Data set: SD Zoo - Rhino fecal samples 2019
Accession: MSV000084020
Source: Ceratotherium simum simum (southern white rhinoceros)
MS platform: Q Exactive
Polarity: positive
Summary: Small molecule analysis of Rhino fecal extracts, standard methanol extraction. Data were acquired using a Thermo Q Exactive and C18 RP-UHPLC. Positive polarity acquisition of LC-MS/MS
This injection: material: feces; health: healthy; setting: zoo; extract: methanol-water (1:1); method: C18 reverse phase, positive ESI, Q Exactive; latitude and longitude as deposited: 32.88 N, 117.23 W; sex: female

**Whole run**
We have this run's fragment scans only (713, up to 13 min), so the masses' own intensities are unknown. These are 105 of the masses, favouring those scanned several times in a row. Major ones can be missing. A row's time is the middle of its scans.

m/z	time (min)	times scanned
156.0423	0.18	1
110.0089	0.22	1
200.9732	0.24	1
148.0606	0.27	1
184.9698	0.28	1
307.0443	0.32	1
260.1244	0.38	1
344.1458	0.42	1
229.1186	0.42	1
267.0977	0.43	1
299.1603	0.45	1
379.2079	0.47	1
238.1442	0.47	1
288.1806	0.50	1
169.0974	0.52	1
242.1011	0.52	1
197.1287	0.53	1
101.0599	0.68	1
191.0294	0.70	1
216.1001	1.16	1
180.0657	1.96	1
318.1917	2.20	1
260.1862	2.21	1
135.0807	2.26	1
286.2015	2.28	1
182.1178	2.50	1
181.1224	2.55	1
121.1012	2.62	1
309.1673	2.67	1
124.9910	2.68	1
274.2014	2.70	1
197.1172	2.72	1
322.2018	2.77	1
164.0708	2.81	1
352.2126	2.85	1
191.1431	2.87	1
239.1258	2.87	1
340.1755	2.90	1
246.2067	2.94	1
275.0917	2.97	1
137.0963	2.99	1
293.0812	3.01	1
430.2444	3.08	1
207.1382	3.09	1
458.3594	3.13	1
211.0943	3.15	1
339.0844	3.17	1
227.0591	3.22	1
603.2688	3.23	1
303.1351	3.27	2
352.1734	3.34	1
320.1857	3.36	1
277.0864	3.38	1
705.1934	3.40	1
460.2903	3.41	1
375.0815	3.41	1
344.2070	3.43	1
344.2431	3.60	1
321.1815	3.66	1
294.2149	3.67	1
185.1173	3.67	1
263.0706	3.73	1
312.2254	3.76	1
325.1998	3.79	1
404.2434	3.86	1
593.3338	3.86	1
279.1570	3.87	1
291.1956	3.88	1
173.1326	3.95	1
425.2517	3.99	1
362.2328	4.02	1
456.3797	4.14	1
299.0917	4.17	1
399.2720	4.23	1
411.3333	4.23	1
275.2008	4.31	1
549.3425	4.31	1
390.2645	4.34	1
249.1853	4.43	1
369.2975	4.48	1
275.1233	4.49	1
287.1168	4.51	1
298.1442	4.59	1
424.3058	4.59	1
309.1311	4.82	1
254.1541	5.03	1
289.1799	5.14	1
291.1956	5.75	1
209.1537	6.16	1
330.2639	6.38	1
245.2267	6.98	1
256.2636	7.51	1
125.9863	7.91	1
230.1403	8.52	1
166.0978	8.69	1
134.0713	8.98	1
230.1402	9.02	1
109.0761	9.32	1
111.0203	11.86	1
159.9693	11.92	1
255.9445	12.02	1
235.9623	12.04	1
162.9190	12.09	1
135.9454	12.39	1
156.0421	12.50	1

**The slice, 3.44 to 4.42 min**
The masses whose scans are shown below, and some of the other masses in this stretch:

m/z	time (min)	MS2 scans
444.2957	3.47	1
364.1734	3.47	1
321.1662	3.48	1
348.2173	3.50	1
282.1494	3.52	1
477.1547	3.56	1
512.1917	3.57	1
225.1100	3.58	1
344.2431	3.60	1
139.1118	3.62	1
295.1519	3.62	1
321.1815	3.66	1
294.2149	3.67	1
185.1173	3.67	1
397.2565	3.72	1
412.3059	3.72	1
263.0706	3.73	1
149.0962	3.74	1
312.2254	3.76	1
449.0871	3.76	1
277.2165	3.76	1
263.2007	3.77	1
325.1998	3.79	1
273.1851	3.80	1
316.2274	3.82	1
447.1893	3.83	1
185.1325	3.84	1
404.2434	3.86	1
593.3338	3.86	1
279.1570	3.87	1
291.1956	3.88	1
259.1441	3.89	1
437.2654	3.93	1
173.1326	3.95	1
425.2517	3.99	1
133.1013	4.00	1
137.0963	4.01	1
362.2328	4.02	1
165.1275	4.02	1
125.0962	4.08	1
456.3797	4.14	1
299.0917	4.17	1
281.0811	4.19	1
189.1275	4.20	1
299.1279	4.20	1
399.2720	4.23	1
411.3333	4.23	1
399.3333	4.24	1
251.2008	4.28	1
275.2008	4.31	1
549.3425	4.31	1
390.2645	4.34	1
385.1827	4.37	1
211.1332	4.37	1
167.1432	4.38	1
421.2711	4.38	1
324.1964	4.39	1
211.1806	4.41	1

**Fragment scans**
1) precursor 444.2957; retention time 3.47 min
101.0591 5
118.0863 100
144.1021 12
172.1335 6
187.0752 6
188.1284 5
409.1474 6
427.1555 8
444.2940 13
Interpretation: Best ion formula, uncertain: C23H42NO7+. Another ion of the same compound would help confirm this.
Assigned peaks: 444.2940 C23H42NO7+ (precursor); 188.1284 C9H18NO3+; 187.0752 C12H11O2+; 172.1335 C9H18NO2+; 144.1021 C7H14NO2+; 118.0863 C5H12NO2+; 101.0591 C5H9O2+

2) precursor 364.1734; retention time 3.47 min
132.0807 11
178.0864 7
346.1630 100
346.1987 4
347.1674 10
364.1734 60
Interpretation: Best ion formula, uncertain: C17H27NNaO6+. This scan alone may not settle the call.
Assigned peaks: 364.1734 C17H27NNaO6+ (precursor); 346.1630 C17H25NNaO5+ loss of H2O; 178.0864 C10H12NO2+ loss of C7H15NaO4; 132.0807 C9H10N+

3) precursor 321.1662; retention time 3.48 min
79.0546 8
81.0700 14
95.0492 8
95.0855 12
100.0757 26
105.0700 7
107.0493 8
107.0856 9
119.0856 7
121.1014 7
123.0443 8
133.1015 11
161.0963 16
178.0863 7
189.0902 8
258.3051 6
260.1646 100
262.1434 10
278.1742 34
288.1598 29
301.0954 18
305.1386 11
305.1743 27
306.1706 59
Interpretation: Low-mass fragments fit 133.1015 C10H13+, 123.0443 C7H7O2+, 121.1014 C9H13+, 119.0856 C9H11+, 107.0856 C8H11+, 107.0493 C7H7O+, 105.0700 C8H9+, 100.0757 C5H10NO+, 95.0855 C7H11+, 95.0492 C6H7O+, 81.0700 C6H9+, 79.0546 C6H7+. No formula scored well. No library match.

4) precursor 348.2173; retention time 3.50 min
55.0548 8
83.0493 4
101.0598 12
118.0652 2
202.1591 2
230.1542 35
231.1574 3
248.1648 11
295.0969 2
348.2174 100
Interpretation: Best ion formula, uncertain: C20H30NO4+.
Assigned peaks: 348.2174 C20H30NO4+ (precursor); 248.1648 C15H22NO2+ loss of C5H8O2; 230.1542 C15H20NO+ loss of C5H10O3; 202.1591 C14H20N+ loss of C6H10O4; 118.0652 C8H8N+; 101.0598 C5H9O2+; 83.0493 C5H7O+; 55.0548 C4H7+
Chance of each structure for C20H30NO4 [M]+: O=C(O)CCCCCCCC=Cc1cccc[n+]1CCCCC(=O)O (in silico): 13%; O=C(O)CCCCCCCC=Cc1ccc[n+](CCCCC(=O)O)c1 (in silico): 4%; none of these: 83%

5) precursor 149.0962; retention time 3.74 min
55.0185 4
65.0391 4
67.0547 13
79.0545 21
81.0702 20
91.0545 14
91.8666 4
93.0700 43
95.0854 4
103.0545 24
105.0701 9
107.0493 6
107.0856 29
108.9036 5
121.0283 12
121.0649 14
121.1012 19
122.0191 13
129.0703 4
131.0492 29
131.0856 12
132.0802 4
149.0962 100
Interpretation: Composition C10H13O+; not identified further.
Assigned peaks: 149.0962 C10H13O+ (precursor); 131.0856 C10H11+ loss of H2O; 121.1012 C9H13+ loss of CO; 121.0649 C8H9O+ loss of C2H4; 107.0856 C8H11+ loss of C2H2O; 107.0493 C7H7O+ loss of C3H6; 105.0701 C8H9+ loss of C2H4O; 103.0545 C8H7+ loss of C2H6O; 95.0854 C7H11+ loss of C3H2O; 93.0700 C7H9+ loss of C3H4O; 91.0545 C7H7+ loss of C3H6O; 81.0702 C6H9+ loss of C4H4O; 79.0545 C6H7+ loss of C4H6O; 67.0547 C5H7+ loss of C5H6O; 65.0391 C5H5+ loss of C5H8O; 55.0185 C3H3O+ loss of C7H10

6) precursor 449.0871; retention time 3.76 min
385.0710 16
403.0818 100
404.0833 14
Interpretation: Likely formula C24H16O9 ([M+H]+, ion C24H17O9+).
Assigned peaks: 403.0818 C23H15O7+ loss of CH2O2; 385.0710 C23H13O6+ loss of CH2O2 + H2O
Chance of each structure for C24H16O9 [M+H]+: CC(C(=O)O)c1c(O)cc2c(c1C(=O)O)C1(OC(=O)c3ccccc31)c1ccc(O)cc1O2: 4%; 11-O-Demethyl-6-deoxypradinone I, Cc1cc2c(c(O)c1C(=O)O)-c1c(cc3c(c1O)C(=O)c1cc(O)cc(O)c1C3=O)CC2O: 4%; CC(C(=O)O)c1ccc2c(c1C(=O)O)C(=O)OC21c2ccc(O)cc2Oc2cc(O)ccc21: 4%; none of these: 88%

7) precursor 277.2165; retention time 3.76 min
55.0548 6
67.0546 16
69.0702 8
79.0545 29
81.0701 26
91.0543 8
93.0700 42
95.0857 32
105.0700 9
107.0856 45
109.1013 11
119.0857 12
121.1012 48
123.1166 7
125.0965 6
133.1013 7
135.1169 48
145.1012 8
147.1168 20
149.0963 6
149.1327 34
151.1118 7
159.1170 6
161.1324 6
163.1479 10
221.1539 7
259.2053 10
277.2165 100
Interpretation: Composition C18H29O2+; not identified further.
Assigned peaks: 277.2165 C18H29O2+ (precursor); 259.2053 C18H27O+ loss of H2O; 221.1539 C14H21O2+ loss of C4H8; 163.1479 C12H19+ loss of C6H10O2; 161.1324 C12H17+ loss of C6H12O2; 159.1170 C12H15+ loss of C6H14O2; 151.1118 C10H15O+ loss of C8H14O; 149.1327 C11H17+ loss of C7H12O2; 149.0963 C10H13O+ loss of C8H16O; 147.1168 C11H15+ loss of C7H14O2; 145.1012 C11H13+ loss of C7H16O2; 135.1169 C10H15+ loss of C8H14O2; 133.1013 C10H13+ loss of C8H16O2; 125.0965 C8H13O+ loss of C10H16O; 123.1166 C9H15+ loss of C9H14O2; 121.1012 C9H13+ loss of C9H16O2; 119.0857 C9H11+ loss of C9H18O2; 109.1013 C8H13+ loss of C10H16O2; 107.0856 C8H11+ loss of C10H18O2; 105.0700 C8H9+ loss of C10H20O2; 95.0857 C7H11+ loss of C11H18O2; 93.0700 C7H9+ loss of C11H20O2; 91.0543 C7H7+ loss of C11H22O2; 81.0701 C6H9+ loss of C12H20O2; 79.0545 C6H7+ loss of C12H22O2; 69.0702 C5H9+; 67.0546 C5H7+; 55.0548 C4H7+

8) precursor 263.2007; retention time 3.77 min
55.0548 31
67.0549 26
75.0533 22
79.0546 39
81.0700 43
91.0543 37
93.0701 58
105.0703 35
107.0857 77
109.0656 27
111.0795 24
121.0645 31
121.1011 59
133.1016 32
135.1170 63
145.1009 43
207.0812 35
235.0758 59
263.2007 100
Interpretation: Composition C17H27O2+; not identified further.
Assigned peaks: 263.2007 C17H27O2+ (precursor); 145.1009 C11H13+ loss of C6H14O2; 135.1170 C10H15+ loss of C7H12O2; 133.1016 C10H13+ loss of C7H14O2; 121.1011 C9H13+ loss of C8H14O2; 121.0645 C8H9O+ loss of C9H18O; 109.0656 C7H9O+ loss of C10H18O; 107.0857 C8H11+ loss of C9H16O2; 105.0703 C8H9+ loss of C9H18O2; 93.0701 C7H9+ loss of C10H18O2; 91.0543 C7H7+ loss of C10H20O2; 81.0700 C6H9+ loss of C11H18O2; 79.0546 C6H7+ loss of C11H20O2; 67.0549 C5H7+ loss of C12H20O2; 55.0548 C4H7+

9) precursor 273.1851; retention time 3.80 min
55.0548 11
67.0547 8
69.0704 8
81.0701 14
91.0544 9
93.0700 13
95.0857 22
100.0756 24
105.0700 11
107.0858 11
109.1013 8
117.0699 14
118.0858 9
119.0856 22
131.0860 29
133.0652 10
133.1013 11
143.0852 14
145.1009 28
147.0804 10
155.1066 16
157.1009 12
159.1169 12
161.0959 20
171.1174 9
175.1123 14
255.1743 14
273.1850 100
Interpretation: Composition C18H25O2+; not identified further.
Assigned peaks: 273.1850 C18H25O2+ (precursor); 255.1743 C18H23O+ loss of H2O; 175.1123 C12H15O+ loss of C6H10O; 171.1174 C13H15+ loss of C5H10O2; 161.0959 C11H13O+ loss of C7H12O; 159.1169 C12H15+ loss of C6H10O2; 157.1009 C12H13+ loss of C6H12O2; 155.1066 C9H15O2+ loss of C9H10; 147.0804 C10H11O+ loss of C8H14O; 145.1009 C11H13+ loss of C7H12O2; 143.0852 C11H11+ loss of C7H14O2; 133.1013 C10H13+ loss of C8H12O2; 133.0652 C9H9O+ loss of C9H16O; 131.0860 C10H11+ loss of C8H14O2; 119.0856 C9H11+ loss of C9H14O2; 117.0699 C9H9+ loss of C9H16O2; 109.1013 C8H13+ loss of C10H12O2; 107.0858 C8H11+ loss of C10H14O2; 105.0700 C8H9+ loss of C10H16O2; 95.0857 C7H11+ loss of C11H14O2; 93.0700 C7H9+ loss of C11H16O2; 91.0544 C7H7+ loss of C11H18O2; 81.0701 C6H9+ loss of C12H16O2; 69.0704 C5H9+; 67.0547 C5H7+; 55.0548 C4H7+

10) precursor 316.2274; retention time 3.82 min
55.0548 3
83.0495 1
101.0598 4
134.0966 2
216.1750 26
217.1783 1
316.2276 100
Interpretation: Composition C20H30NO2+; not identified further.
Assigned peaks: 316.2276 C20H30NO2+ (precursor); 216.1750 C15H22N+ loss of C5H8O2; 134.0966 C9H12N+ loss of C11H18O2; 101.0598 C5H9O2+; 83.0495 C5H7O+; 55.0548 C4H7+

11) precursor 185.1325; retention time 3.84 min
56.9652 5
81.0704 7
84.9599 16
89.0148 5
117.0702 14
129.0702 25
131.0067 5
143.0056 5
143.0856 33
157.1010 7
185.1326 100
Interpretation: Composition C14H17+; not identified further.
Assigned peaks: 185.1326 C14H17+ (precursor); 157.1010 C12H13+ loss of C2H4; 143.0856 C11H11+ loss of C3H6; 129.0702 C10H9+ loss of C4H8; 117.0702 C9H9+ loss of C5H8; 81.0704 C6H9+ loss of C8H8

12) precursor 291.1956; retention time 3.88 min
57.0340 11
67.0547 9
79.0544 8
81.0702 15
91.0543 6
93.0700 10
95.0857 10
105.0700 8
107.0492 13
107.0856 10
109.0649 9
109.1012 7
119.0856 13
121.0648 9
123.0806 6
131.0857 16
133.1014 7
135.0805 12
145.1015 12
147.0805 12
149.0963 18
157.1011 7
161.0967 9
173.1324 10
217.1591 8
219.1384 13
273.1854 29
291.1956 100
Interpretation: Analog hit: FA 18:2;O3 | [M+H-2H2O]+ | delta -2.0157 | -H2. Ion formula C18H27O3+. Treat the relationship as a lead only.
Assigned peaks: 291.1956 C18H27O3+ (precursor); 273.1854 C18H25O2+ loss of H2O; 173.1324 C13H17+ loss of C5H10O3; 161.0967 C11H13O+ loss of C7H14O2; 157.1011 C12H13+ loss of C6H14O3; 149.0963 C10H13O+ loss of C8H14O2; 147.0805 C10H11O+ loss of C8H16O2; 145.1015 C11H13+ loss of C7H14O3; 135.0805 C9H11O+ loss of C9H16O2; 133.1014 C10H13+ loss of C8H14O3; 131.0857 C10H11+ loss of C8H16O3; 123.0806 C8H11O+ loss of C10H16O2; 121.0648 C8H9O+ loss of C10H18O2; 119.0856 C9H11+ loss of C9H16O3; 109.1012 C8H13+ loss of C10H14O3; 109.0649 C7H9O+ loss of C11H18O2; 107.0856 C8H11+ loss of C10H16O3; 107.0492 C7H7O+ loss of C11H20O2; 105.0700 C8H9+ loss of C10H18O3; 95.0857 C7H11+ loss of C11H16O3; 93.0700 C7H9+ loss of C11H18O3; 91.0543 C7H7+; 81.0702 C6H9+; 79.0544 C6H7+; 67.0547 C5H7+

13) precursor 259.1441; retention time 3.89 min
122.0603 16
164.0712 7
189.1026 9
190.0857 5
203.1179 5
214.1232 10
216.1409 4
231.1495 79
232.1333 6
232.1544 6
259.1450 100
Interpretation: Composition C15H19N2O2+; not identified further.
Assigned peaks: 259.1450 C15H19N2O2+ (precursor); 232.1333 C14H18NO2+ loss of HCN; 231.1495 C14H19N2O+ loss of CO; 214.1232 C14H16NO+ loss of CH3NO; 203.1179 C12H15N2O+ loss of C3H4O; 190.0857 C11H12NO2+ loss of C4H7N; 189.1026 C11H13N2O+ loss of C4H6O; 164.0712 C9H10NO2+ loss of C6H9N; 122.0603 C7H8NO+ loss of C8H11NO

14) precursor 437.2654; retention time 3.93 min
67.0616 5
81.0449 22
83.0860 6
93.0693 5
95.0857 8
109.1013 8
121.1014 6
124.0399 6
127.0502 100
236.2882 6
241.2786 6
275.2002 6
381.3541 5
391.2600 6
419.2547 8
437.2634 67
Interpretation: Likely formula C23H36N2O6 ([M+H]+, ion C23H37N2O6+).
Assigned peaks: 437.2634 C23H37N2O6+ (precursor); 419.2547 C23H35N2O5+ loss of H2O; 391.2600 C22H35N2O4+ loss of CH2O2; 275.2002 C18H27O2+ loss of C5H10N2O4; 127.0502 C5H7N2O2+; 124.0399 C6H6NO2+; 121.1014 C9H13+; 109.1013 C8H13+; 95.0857 C7H11+; 93.0693 C7H9+; 83.0860 C6H11+; 81.0449 C4H5N2+

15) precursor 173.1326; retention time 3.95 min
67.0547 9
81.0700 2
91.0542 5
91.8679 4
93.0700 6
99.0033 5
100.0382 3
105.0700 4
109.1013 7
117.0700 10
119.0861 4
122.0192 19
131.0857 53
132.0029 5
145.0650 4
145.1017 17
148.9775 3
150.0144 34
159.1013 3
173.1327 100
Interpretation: Composition C13H17+; not identified further.
Assigned peaks: 173.1327 C13H17+ (precursor); 145.1017 C11H13+ loss of C2H4; 131.0857 C10H11+ loss of C3H6; 119.0861 C9H11+ loss of C4H6; 117.0700 C9H9+ loss of C4H8; 109.1013 C8H13+ loss of C5H4; 105.0700 C8H9+ loss of C5H8; 93.0700 C7H9+ loss of C6H8; 91.0542 C7H7+ loss of C6H10; 81.0700 C6H9+ loss of C7H8; 67.0547 C5H7+ loss of C8H10
Chance of each structure for C13H18O [M+H-H2O]+: 1,4,4-trimethyl-2,3-dihydronaphthalen-1-ol, CC1(C)CCC(C)(O)c2ccccc21: 6%; 2-(5,6,7,8-tetrahydronaphthalen-2-yl)propan-2-ol, CC(C)(O)c1ccc2c(c1)CCCC2: 4%; 2-(5,6,7,8-tetrahydronaphthalen-1-yl)propan-2-ol, CC(C)(O)c1cccc2c1CCCC2: 3%; none of these: 87%

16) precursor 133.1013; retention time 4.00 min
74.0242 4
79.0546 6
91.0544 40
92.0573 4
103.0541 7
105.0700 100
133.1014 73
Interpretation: Composition C10H13+; not identified further.
Assigned peaks: 133.1014 C10H13+ (precursor); 105.0700 C8H9+ loss of C2H4; 103.0541 C8H7+ loss of C2H6; 91.0544 C7H7+ loss of C3H6; 79.0546 C6H7+ loss of C4H6

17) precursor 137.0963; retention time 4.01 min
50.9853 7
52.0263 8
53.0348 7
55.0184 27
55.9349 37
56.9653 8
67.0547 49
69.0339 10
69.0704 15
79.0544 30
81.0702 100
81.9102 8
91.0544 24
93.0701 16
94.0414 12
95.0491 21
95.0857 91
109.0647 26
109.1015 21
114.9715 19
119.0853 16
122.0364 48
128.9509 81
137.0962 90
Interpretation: Composition C9H13O+; not identified further.
Assigned peaks: 137.0962 C9H13O+ (precursor); 119.0853 C9H11+ loss of H2O; 109.1015 C8H13+ loss of CO; 109.0647 C7H9O+ loss of C2H4; 95.0857 C7H11+ loss of C2H2O; 95.0491 C6H7O+ loss of C3H6; 94.0414 C6H6O+•; 93.0701 C7H9+ loss of C2H4O; 91.0544 C7H7+ loss of C2H6O; 81.0702 C6H9+ loss of C3H4O; 79.0544 C6H7+ loss of C3H6O; 69.0704 C5H9+ loss of C4H4O; 69.0339 C4H5O+ loss of C5H8; 67.0547 C5H7+ loss of C4H6O; 55.0184 C3H3O+ loss of C6H10

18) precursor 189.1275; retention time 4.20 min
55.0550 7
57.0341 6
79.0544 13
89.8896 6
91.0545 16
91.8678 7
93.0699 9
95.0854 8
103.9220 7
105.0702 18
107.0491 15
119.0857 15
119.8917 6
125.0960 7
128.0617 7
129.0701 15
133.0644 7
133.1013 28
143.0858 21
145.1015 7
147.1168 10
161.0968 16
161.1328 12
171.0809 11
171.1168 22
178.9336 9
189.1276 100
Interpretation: Composition C13H17O+; not identified further.
Assigned peaks: 189.1276 C13H17O+ (precursor); 171.1168 C13H15+ loss of H2O; 161.1328 C12H17+ loss of CO; 161.0968 C11H13O+ loss of C2H4; 147.1168 C11H15+ loss of C2H2O; 145.1015 C11H13+ loss of C2H4O; 143.0858 C11H11+ loss of C2H6O; 133.1013 C10H13+ loss of C3H4O; 133.0644 C9H9O+ loss of C4H8; 129.0701 C10H9+ loss of C3H8O; 128.0617 C10H8+•; 125.0960 C8H13O+ loss of C5H4; 119.0857 C9H11+ loss of C4H6O; 107.0491 C7H7O+ loss of C6H10; 105.0702 C8H9+ loss of C5H8O; 95.0854 C7H11+ loss of C6H6O; 93.0699 C7H9+ loss of C6H8O; 91.0545 C7H7+ loss of C6H10O; 79.0544 C6H7+ loss of C7H10O; 57.0341 C3H5O+ loss of C10H12; 55.0550 C4H7+ loss of C9H10O

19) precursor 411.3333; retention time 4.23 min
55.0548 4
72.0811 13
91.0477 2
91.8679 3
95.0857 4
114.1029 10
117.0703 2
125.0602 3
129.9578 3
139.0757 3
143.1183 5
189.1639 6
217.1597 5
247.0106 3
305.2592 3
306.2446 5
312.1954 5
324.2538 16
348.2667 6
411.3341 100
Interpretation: Composition C22H43N4O3+; not identified further.
Assigned peaks: 411.3341 C22H43N4O3+ (precursor); 324.2538 C19H34NO3+ loss of C3H9N3; 305.2592 C19H33N2O+ loss of C3H10N2O2; 217.1597 C15H21O+; 189.1639 C14H21+; 143.1183 C7H15N2O+; 139.0757 C8H11O2+; 125.0602 C7H9O2+; 117.0703 C9H9+; 114.1029 C5H12N3+; 95.0857 C7H11+; 72.0811 C4H10N+; 55.0548 C4H7+

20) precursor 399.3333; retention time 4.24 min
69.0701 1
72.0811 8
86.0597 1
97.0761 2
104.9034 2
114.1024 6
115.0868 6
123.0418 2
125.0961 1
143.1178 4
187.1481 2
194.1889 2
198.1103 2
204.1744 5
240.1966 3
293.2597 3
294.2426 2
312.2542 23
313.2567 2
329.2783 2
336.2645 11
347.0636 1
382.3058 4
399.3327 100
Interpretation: Likely formula C21H42N4O3 ([M+H]+, ion C21H43N4O3+).
Assigned peaks: 399.3327 C21H43N4O3+ (precursor); 382.3058 C21H40N3O3+ loss of NH3; 336.2645 C19H34N3O2+; 312.2542 C18H34NO3+ loss of C3H9N3; 294.2426 C18H32NO2+ loss of C3H11N3O; 293.2597 C18H33N2O+ loss of C3H10N2O2; 240.1966 C14H26NO2+ loss of C7H17N3O; 204.1744 C14H22N+; 187.1481 C14H19+; 143.1178 C7H15N2O+; 125.0961 C8H13O+; 115.0868 C5H11N2O+; 114.1024 C5H12N3+; 97.0761 C5H9N2+; 86.0597 C4H8NO+; 72.0811 C4H10N+; 69.0701 C5H9+

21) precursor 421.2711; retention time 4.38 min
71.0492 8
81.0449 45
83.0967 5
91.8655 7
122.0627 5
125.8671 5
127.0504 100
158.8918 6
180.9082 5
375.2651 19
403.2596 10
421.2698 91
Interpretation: Composition C23H37N2O5+; not identified further.
Assigned peaks: 421.2698 C23H37N2O5+ (precursor); 403.2596 C23H35N2O4+ loss of H2O; 375.2651 C22H35N2O3+ loss of CH2O2; 127.0504 C5H7N2O2+; 81.0449 C4H5N2+; 71.0492 C4H7O+

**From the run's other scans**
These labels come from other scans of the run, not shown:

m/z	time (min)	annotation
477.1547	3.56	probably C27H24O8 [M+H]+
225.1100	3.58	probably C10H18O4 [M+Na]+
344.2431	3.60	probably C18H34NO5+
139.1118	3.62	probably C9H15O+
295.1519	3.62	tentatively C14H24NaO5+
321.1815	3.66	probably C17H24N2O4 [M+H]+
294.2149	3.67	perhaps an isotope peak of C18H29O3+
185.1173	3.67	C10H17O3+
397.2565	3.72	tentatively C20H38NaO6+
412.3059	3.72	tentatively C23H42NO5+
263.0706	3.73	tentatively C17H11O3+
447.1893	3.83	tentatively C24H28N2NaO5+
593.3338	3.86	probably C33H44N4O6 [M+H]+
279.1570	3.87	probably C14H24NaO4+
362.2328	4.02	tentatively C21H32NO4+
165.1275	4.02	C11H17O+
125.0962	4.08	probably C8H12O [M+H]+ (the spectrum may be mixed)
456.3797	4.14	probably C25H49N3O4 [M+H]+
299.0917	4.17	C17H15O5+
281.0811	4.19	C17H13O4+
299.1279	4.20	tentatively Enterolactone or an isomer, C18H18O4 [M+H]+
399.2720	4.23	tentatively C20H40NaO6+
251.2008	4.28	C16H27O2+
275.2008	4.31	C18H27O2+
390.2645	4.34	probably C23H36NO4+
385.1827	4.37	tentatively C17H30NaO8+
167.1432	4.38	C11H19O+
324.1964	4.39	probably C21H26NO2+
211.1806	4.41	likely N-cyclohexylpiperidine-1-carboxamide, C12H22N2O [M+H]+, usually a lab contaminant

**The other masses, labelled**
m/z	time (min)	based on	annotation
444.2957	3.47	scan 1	tentatively C23H42NO7+
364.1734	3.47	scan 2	tentatively C17H27NNaO6+
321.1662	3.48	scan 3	no label
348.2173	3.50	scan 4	tentatively C20H30NO4+
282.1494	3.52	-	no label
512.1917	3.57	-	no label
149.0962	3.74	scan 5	C10H13O+
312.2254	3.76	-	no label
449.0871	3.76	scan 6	probably C24H16O9 [M+H]+
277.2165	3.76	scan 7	C18H29O2+
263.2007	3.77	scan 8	C17H27O2+
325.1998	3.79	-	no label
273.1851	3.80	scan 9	C18H25O2+
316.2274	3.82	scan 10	C20H30NO2+
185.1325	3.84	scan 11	C14H17+
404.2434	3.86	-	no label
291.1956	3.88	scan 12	C18H27O3+
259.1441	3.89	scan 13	C15H19N2O2+
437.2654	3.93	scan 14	probably C23H36N2O6 [M+H]+
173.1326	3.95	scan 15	C13H17+
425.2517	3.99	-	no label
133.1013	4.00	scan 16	C10H13+
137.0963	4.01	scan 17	C9H13O+
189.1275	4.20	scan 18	C13H17O+
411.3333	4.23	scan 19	C22H43N4O3+
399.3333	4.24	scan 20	probably C21H42N4O3 [M+H]+
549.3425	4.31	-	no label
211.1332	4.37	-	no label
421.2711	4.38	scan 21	C23H37N2O5+